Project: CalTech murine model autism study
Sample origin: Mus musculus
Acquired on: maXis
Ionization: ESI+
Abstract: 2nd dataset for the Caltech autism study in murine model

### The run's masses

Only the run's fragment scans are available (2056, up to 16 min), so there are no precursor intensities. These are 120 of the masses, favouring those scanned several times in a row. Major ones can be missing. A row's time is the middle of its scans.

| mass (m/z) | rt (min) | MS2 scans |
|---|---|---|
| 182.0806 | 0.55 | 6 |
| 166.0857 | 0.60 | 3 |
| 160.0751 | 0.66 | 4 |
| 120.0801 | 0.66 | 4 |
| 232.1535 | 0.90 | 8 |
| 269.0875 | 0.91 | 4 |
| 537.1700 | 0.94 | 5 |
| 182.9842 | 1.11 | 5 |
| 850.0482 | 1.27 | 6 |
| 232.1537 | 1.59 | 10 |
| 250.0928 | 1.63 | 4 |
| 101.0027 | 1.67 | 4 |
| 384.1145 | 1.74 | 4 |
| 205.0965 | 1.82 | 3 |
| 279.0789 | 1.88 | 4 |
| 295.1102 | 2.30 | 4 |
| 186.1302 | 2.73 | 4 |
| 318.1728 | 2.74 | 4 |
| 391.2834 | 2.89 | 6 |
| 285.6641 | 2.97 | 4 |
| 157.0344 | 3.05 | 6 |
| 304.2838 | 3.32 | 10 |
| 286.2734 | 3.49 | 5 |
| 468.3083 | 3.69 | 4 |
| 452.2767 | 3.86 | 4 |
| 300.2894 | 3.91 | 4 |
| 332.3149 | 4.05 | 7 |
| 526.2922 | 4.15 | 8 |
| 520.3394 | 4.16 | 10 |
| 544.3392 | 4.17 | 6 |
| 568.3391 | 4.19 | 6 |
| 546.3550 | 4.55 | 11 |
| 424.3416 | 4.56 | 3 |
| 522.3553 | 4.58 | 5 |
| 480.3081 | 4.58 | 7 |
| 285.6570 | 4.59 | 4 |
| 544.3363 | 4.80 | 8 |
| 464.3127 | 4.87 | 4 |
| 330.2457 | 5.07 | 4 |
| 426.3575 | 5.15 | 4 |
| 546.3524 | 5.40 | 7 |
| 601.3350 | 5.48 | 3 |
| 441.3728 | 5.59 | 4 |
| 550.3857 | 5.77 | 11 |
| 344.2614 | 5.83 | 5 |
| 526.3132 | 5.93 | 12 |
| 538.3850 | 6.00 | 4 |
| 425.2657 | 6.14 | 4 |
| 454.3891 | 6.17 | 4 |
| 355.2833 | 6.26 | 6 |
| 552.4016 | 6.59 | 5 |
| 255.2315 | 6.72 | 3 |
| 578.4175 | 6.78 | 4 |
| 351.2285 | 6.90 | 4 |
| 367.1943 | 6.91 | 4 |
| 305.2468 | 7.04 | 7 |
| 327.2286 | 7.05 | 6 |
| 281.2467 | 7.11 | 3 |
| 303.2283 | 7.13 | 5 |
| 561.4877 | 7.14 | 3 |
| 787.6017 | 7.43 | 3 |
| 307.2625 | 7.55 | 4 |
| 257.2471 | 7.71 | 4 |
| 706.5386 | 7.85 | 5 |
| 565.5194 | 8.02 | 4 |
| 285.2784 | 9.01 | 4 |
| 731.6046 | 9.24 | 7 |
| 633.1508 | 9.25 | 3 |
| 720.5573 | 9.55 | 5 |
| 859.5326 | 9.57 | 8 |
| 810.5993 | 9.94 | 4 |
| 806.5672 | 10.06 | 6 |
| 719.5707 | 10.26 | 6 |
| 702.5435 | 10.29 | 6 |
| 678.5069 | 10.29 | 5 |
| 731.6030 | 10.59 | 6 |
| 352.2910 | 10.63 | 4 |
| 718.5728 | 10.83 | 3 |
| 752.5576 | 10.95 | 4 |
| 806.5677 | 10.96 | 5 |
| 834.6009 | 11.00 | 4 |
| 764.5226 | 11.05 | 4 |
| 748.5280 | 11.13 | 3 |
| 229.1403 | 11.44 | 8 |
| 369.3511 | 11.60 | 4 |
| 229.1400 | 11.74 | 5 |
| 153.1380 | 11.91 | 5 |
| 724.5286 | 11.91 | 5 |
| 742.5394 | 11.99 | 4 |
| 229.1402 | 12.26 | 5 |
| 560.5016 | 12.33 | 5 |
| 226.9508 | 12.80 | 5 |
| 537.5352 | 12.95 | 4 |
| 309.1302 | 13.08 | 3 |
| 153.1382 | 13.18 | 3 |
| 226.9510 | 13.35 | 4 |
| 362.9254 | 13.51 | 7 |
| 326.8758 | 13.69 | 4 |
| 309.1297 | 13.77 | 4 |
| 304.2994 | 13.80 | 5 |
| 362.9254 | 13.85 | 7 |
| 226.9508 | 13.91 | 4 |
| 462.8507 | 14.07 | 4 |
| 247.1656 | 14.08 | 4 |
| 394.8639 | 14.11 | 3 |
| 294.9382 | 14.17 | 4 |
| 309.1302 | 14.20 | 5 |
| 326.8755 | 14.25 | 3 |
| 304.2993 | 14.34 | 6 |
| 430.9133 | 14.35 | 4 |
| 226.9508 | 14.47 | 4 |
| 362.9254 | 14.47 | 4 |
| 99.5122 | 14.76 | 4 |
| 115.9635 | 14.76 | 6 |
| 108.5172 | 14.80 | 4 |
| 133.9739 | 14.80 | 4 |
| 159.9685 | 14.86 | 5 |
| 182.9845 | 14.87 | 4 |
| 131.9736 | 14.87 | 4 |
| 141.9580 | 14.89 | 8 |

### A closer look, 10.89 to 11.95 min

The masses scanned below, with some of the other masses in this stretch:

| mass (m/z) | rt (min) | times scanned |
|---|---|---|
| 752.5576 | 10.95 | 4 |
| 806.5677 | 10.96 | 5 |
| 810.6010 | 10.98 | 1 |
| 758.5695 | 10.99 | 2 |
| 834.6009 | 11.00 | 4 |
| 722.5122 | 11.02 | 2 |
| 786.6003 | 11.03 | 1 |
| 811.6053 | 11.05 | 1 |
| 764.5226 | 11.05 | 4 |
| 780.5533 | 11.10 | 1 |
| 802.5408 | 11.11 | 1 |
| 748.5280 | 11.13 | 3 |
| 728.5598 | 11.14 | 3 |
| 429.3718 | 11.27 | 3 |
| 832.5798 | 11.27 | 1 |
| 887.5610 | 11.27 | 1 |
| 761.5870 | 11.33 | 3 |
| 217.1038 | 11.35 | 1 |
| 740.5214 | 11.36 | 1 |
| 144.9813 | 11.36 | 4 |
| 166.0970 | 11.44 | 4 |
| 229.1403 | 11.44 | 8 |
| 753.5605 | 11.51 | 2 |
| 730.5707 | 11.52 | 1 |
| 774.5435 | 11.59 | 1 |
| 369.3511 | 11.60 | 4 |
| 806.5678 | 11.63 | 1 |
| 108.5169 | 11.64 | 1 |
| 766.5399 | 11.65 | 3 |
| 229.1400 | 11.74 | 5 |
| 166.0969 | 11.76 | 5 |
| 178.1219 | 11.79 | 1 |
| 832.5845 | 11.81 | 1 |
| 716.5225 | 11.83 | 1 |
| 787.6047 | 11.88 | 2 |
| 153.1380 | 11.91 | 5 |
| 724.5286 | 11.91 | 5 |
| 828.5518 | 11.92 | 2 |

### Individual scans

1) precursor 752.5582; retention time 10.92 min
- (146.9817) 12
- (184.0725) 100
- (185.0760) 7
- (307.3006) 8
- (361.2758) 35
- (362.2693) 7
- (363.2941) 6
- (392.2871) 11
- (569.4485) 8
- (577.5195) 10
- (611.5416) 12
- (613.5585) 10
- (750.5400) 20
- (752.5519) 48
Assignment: Tentative composition C43H79NO7P+.
Annotated peaks: 752.5519: C43H79NO7P+ (precursor) | 569.4485: C30H66O7P+ | 362.2693: C22H36NO3+ | 361.2758: C26H35N+• | 184.0725: C5H15NO4P+

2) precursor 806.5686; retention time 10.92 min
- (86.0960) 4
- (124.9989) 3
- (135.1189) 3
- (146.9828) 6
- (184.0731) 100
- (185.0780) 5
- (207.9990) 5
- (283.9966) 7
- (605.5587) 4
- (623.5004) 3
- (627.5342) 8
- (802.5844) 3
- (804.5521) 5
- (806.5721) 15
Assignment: Likely formula C46H80NO8P ([M+H]+, ion C46H81NO8P+). Class: Glycerophospholipids.
Annotated peaks: 806.5721: C46H81NO8P+ (precursor) | 207.9990: C5H7NO6P+ | 184.0731: C5H15NO4P+ | 146.9828: C4H4O4P+

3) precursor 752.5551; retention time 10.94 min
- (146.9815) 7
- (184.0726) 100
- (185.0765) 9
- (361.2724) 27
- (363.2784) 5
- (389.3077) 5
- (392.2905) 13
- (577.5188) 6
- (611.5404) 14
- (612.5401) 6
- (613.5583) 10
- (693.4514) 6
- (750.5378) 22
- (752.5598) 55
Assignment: Tentative composition C43H79NO7P+.
Annotated peaks: 752.5598: C43H79NO7P+ (precursor) | 611.5404: C41H71O3+ | 361.2724: C23H37O3+ | 184.0726: C5H15NO4P+

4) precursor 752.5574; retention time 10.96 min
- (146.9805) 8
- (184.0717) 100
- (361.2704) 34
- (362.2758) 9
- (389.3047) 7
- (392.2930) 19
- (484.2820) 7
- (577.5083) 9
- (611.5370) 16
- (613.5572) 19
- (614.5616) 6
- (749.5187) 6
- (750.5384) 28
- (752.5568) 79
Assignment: Tentative composition C43H79NO7P+.
Annotated peaks: 752.5568: C43H79NO7P+ (precursor) | 611.5370: C41H71O3+ | 484.2820: C25H43NO6P+ | 389.3047: C25H41O3+ | 361.2704: C23H37O3+ | 184.0717: C5H15NO4P+

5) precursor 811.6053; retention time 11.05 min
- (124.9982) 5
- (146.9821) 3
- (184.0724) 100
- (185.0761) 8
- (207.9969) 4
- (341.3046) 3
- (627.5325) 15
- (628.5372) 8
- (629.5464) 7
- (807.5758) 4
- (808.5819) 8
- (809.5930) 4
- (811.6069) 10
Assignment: Probably PC 38:4, C46H84NO8P, as [M+H]+. What was isolated is the M+1 isotope of that ion.

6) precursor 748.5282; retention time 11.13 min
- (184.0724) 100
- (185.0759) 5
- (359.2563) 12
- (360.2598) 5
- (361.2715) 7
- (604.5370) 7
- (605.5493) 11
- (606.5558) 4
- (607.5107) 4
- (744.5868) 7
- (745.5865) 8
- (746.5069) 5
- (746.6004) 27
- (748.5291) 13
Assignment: Likely formula C43H74NO7P ([M+H]+, ion C43H75NO7P+). Class: Glycerophospholipids.
Annotated peaks: 748.5291: C43H75NO7P+ (precursor) | 606.5558: C42H72NO+ | 605.5493: C39H73O4+ | 361.2715: C23H37O3+ | 359.2563: C23H35O3+ | 184.0724: C5H15NO4P+

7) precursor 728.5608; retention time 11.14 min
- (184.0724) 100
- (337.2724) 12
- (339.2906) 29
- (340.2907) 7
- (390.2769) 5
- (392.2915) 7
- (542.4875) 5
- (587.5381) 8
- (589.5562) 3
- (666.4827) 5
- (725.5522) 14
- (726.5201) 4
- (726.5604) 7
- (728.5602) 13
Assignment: Tentative composition C41H79NO7P+. Class: Glycerophospholipids.
Annotated peaks: 728.5602: C41H79NO7P+ (precursor) | 666.4827: C38H69NO6P+ | 587.5381: C39H71O3+ | 339.2906: C24H37N+• | 337.2724: C21H37O3+ | 184.0724: C5H15NO4P+

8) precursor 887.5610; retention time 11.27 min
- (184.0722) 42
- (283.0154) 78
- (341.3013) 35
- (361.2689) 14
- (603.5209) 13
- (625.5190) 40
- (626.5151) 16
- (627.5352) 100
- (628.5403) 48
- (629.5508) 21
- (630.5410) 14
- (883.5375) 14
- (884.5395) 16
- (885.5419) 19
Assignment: No confident match or formula.

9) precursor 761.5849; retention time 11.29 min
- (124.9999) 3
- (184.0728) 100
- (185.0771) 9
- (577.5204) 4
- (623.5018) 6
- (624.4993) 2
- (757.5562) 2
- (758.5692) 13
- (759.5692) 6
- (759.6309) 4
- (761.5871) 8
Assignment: Probably PC 34:1, C42H82NO8P, as [M+H]+. What was isolated is the M+1 isotope of that ion.

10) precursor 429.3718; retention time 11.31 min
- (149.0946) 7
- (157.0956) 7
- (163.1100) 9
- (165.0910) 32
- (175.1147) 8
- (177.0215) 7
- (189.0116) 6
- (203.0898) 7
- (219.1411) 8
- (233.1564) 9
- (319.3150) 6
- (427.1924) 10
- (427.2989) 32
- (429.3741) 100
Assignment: Low-mass fragments fit 165.0910 C10H13O2+.

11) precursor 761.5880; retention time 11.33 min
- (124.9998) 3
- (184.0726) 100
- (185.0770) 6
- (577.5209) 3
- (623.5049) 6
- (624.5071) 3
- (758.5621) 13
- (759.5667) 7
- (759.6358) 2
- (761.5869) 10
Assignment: [M+H]+ of PC 34:1, C42H82NO8P. What was isolated is the M+1 isotope of that ion.

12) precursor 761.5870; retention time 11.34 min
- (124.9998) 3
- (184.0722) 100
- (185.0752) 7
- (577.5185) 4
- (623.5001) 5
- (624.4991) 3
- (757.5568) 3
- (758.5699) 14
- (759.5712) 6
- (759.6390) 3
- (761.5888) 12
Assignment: [M+H]+ of PC 34:1, C42H82NO8P. What was isolated is the M+1 isotope of that ion.

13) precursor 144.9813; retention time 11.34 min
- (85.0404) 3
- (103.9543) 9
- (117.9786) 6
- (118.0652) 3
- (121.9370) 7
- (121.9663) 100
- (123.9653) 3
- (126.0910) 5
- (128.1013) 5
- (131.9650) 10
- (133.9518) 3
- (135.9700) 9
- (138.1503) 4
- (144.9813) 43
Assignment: Reads as inorganic or metal-containing ion.

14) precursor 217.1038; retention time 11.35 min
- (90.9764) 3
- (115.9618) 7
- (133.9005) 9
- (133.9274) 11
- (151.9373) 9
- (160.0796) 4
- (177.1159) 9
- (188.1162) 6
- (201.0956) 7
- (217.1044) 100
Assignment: Reads as inorganic or metal-containing ion. A better scan would help confirm this.

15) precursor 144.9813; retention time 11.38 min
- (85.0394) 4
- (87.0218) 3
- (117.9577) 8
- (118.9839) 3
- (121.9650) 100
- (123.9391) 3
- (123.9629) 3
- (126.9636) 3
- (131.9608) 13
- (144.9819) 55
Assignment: Reads as inorganic or metal-containing ion.

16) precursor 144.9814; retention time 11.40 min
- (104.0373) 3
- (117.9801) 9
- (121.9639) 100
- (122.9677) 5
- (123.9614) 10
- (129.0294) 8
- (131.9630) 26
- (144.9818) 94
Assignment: Reads as inorganic or metal-containing ion.

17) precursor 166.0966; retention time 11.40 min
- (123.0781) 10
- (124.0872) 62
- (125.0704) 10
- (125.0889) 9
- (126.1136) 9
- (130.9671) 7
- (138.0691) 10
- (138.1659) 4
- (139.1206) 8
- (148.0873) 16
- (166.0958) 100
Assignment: Likely formula C8H11N3O ([M+H]+, ion C8H12N3O+). Class: Organonitrogen compounds. A better scan would help confirm this.
Annotated peaks: 166.0958: C8H12N3O+ (precursor) | 125.0704: C6H9N2O+ (loss of C2H3N) | 124.0872: C6H10N3+ (loss of C2H2O) | 123.0781: C6H9N3+•

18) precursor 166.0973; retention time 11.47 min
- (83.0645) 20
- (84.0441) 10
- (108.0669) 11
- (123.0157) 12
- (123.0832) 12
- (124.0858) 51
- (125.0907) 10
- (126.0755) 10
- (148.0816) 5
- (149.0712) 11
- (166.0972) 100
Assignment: Likely formula C8H11N3O ([M+H]+, ion C8H12N3O+).
Annotated peaks: 166.0972: C8H12N3O+ (precursor) | 149.0712: C8H9N2O+ (loss of NH3) | 124.0858: C6H10N3+ (loss of C2H2O) | 108.0669: C6H8N2+• | 84.0441: C4H6NO+ (loss of C4H6N2)
Possible structures for C8H11N3O [M+H]+ (probability): 1-(3-amino-5-prop-2-enyl-1H-pyrazol-4-yl)ethanone, C=CCc1[nH]nc(N)c1C(C)=O, p=0.27 | CC(=O)Nc1cc(C)cc(N)n1 (in silico), p=0.03 | CC(=O)Nc1ccc(C)c(N)n1 (in silico), p=0.03 | not listed, p=0.67

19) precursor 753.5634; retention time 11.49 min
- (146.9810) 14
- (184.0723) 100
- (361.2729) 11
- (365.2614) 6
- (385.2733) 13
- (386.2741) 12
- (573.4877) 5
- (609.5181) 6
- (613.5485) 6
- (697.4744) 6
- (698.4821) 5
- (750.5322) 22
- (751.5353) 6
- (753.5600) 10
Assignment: Tentative composition C43H79NO7P+. What was isolated is the M+1 isotope of that ion.

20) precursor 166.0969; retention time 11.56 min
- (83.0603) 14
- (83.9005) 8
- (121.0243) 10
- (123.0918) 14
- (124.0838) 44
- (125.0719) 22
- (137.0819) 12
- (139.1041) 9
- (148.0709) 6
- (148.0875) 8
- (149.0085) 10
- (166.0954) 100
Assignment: Composition C8H12N3O+; not identified further. A better scan would help confirm this.

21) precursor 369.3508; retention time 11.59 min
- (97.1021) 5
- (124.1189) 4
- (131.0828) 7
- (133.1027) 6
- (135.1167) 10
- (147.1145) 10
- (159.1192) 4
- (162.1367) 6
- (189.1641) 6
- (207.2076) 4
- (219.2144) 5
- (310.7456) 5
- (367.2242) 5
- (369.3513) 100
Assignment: [M+H-H2O]+ of C27H46O; a weak lead is Cholesterol, CC(C)CCCC(C)C1CCC2C3CC=C4CC(O)CCC4(C)C3CCC12C or something close to it.

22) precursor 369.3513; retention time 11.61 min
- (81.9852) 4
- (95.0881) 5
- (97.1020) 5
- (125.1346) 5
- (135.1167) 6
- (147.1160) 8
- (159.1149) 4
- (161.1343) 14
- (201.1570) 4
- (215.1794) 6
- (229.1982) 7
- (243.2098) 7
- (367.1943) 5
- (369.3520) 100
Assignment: Composition C27H45+; not identified further.

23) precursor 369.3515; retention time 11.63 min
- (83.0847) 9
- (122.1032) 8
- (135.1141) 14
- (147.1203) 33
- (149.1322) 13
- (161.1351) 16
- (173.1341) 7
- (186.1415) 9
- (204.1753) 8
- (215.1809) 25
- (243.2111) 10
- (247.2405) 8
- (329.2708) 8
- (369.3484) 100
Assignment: Tentative composition C27H45+.

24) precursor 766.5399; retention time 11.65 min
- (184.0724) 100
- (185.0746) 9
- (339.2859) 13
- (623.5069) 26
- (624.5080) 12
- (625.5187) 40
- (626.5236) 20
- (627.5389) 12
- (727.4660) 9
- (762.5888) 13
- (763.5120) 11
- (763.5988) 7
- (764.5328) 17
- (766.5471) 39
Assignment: Tentative composition C43H77NO8P+. A better scan would help confirm this.
Annotated peaks: 625.5187: C41H69O4+ | 339.2859: C21H39O3+ | 184.0724: C5H15NO4P+

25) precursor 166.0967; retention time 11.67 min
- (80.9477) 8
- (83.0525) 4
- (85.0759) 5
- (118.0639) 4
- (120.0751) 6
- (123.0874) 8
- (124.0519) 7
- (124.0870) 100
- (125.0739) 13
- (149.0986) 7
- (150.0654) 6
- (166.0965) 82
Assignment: Likely formula C8H11N3O ([M+H]+, ion C8H12N3O+). A better scan would help confirm this.
Annotated peaks: 166.0965: C8H12N3O+ (precursor) | 150.0654: C7H8N3O+ (loss of CH4) | 124.0870: C6H10N3+ (loss of C2H2O) | 85.0759: C4H9N2+ (loss of C4H3NO)

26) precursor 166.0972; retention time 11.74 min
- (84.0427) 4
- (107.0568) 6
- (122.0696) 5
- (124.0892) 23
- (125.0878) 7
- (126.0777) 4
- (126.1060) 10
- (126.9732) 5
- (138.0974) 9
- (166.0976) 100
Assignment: Composition C8H12N3O+; not identified further. A better scan would help confirm this.

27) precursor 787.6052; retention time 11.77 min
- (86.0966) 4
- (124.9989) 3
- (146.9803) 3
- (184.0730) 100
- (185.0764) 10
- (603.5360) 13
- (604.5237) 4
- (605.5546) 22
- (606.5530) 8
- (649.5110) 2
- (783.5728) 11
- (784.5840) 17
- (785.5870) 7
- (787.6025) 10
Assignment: Composition C44H85NO8P+; not identified further. Class: Glycerophospholipids. What was isolated is the M+1 isotope of that ion.

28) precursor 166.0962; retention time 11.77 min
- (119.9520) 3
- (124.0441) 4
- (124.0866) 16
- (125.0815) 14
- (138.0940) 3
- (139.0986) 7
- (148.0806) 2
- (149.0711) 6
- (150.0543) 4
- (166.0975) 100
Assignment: Tentative composition C8H12N3O+. A better scan would help confirm this.

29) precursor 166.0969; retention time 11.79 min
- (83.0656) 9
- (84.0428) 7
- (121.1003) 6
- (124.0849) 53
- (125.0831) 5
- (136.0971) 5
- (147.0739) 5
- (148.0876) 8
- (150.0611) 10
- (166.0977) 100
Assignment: Composition C8H12N3O+; not identified further. A better scan would help confirm this.

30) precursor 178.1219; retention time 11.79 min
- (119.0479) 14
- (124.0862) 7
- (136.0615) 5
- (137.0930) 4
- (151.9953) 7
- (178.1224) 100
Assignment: Tentative composition C11H16NO+.

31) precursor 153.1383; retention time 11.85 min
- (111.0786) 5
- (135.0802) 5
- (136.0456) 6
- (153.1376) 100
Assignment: Tentative composition C9H17N2+. A better scan would help confirm this.

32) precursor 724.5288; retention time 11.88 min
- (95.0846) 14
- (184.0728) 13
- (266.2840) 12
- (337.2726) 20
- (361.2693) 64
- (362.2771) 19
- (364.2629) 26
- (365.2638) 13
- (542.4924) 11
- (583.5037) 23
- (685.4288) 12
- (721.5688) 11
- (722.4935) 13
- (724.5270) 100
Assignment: Composition C41H75NO7P+; not identified further.

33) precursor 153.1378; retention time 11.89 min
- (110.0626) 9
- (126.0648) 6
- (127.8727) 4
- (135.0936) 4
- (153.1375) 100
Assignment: Tentative composition C9H17N2+.

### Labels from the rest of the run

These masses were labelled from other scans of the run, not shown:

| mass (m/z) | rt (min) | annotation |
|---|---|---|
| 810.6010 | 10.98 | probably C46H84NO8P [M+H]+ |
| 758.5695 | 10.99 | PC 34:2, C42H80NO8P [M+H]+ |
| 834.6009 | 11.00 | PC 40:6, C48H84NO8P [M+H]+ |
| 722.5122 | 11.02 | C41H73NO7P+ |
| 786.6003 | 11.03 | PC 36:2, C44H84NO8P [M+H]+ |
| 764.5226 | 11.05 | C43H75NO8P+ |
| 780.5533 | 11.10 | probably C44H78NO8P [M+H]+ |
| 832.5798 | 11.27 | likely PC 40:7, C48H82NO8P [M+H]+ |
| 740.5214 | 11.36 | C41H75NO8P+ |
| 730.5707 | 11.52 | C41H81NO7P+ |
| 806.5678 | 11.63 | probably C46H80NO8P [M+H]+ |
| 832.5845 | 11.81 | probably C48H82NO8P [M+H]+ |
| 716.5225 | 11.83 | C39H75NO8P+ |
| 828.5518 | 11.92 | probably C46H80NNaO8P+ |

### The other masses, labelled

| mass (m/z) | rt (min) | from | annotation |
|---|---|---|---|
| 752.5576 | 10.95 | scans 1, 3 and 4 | tentatively C43H79NO7P+ |
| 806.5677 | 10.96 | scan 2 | probably C46H80NO8P [M+H]+ |
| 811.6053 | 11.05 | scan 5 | perhaps an isotope peak of C46H85NO8P+ |
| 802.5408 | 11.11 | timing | probably [M+Na]+ of the molecule that gives 780.5533 (C44H78NO8P) |
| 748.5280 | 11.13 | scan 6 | probably C43H74NO7P [M+H]+ |
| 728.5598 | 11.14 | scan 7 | tentatively C41H79NO7P+ |
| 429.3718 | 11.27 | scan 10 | unlabelled |
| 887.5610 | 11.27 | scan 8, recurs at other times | unlabelled (perhaps background, or a peak's tail) |
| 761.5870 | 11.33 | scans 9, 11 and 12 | perhaps an isotope peak of C42H83NO8P+ |
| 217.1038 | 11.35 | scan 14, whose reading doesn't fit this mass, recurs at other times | unlabelled (perhaps background, or a peak's tail) |
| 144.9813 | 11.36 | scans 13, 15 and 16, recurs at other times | probably an inorganic or metal-containing ion (perhaps background, or a peak's tail) |
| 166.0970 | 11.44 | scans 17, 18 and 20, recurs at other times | probably C8H11N3O [M+H]+ (perhaps background, or a peak's tail) |
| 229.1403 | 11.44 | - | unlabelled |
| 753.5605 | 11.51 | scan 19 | perhaps an isotope peak of C43H79NO7P+ |
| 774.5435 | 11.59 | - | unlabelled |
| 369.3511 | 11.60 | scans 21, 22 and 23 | tentatively Cholesterol or an isomer, C27H46O [M+H-H2O]+ |
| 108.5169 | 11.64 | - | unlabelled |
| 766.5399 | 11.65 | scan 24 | tentatively C43H77NO8P+ |
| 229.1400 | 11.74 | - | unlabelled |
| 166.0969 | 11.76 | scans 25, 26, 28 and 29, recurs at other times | probably C8H11N3O [M+H]+ (perhaps background, or a peak's tail) |
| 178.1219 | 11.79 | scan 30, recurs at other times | tentatively C11H16NO+ (perhaps background, or a peak's tail) |
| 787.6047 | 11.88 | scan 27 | perhaps an isotope peak of C44H85NO8P+ |
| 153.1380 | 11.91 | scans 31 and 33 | tentatively C9H17N2+ |
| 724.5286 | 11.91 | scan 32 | probably C41H75NO7P+ |

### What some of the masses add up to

- At 11.10 min, 2 masses probably come from one molecule, C44H78NO8P: 780.5533 [M+H]+ and 802.5408 [M+Na]+.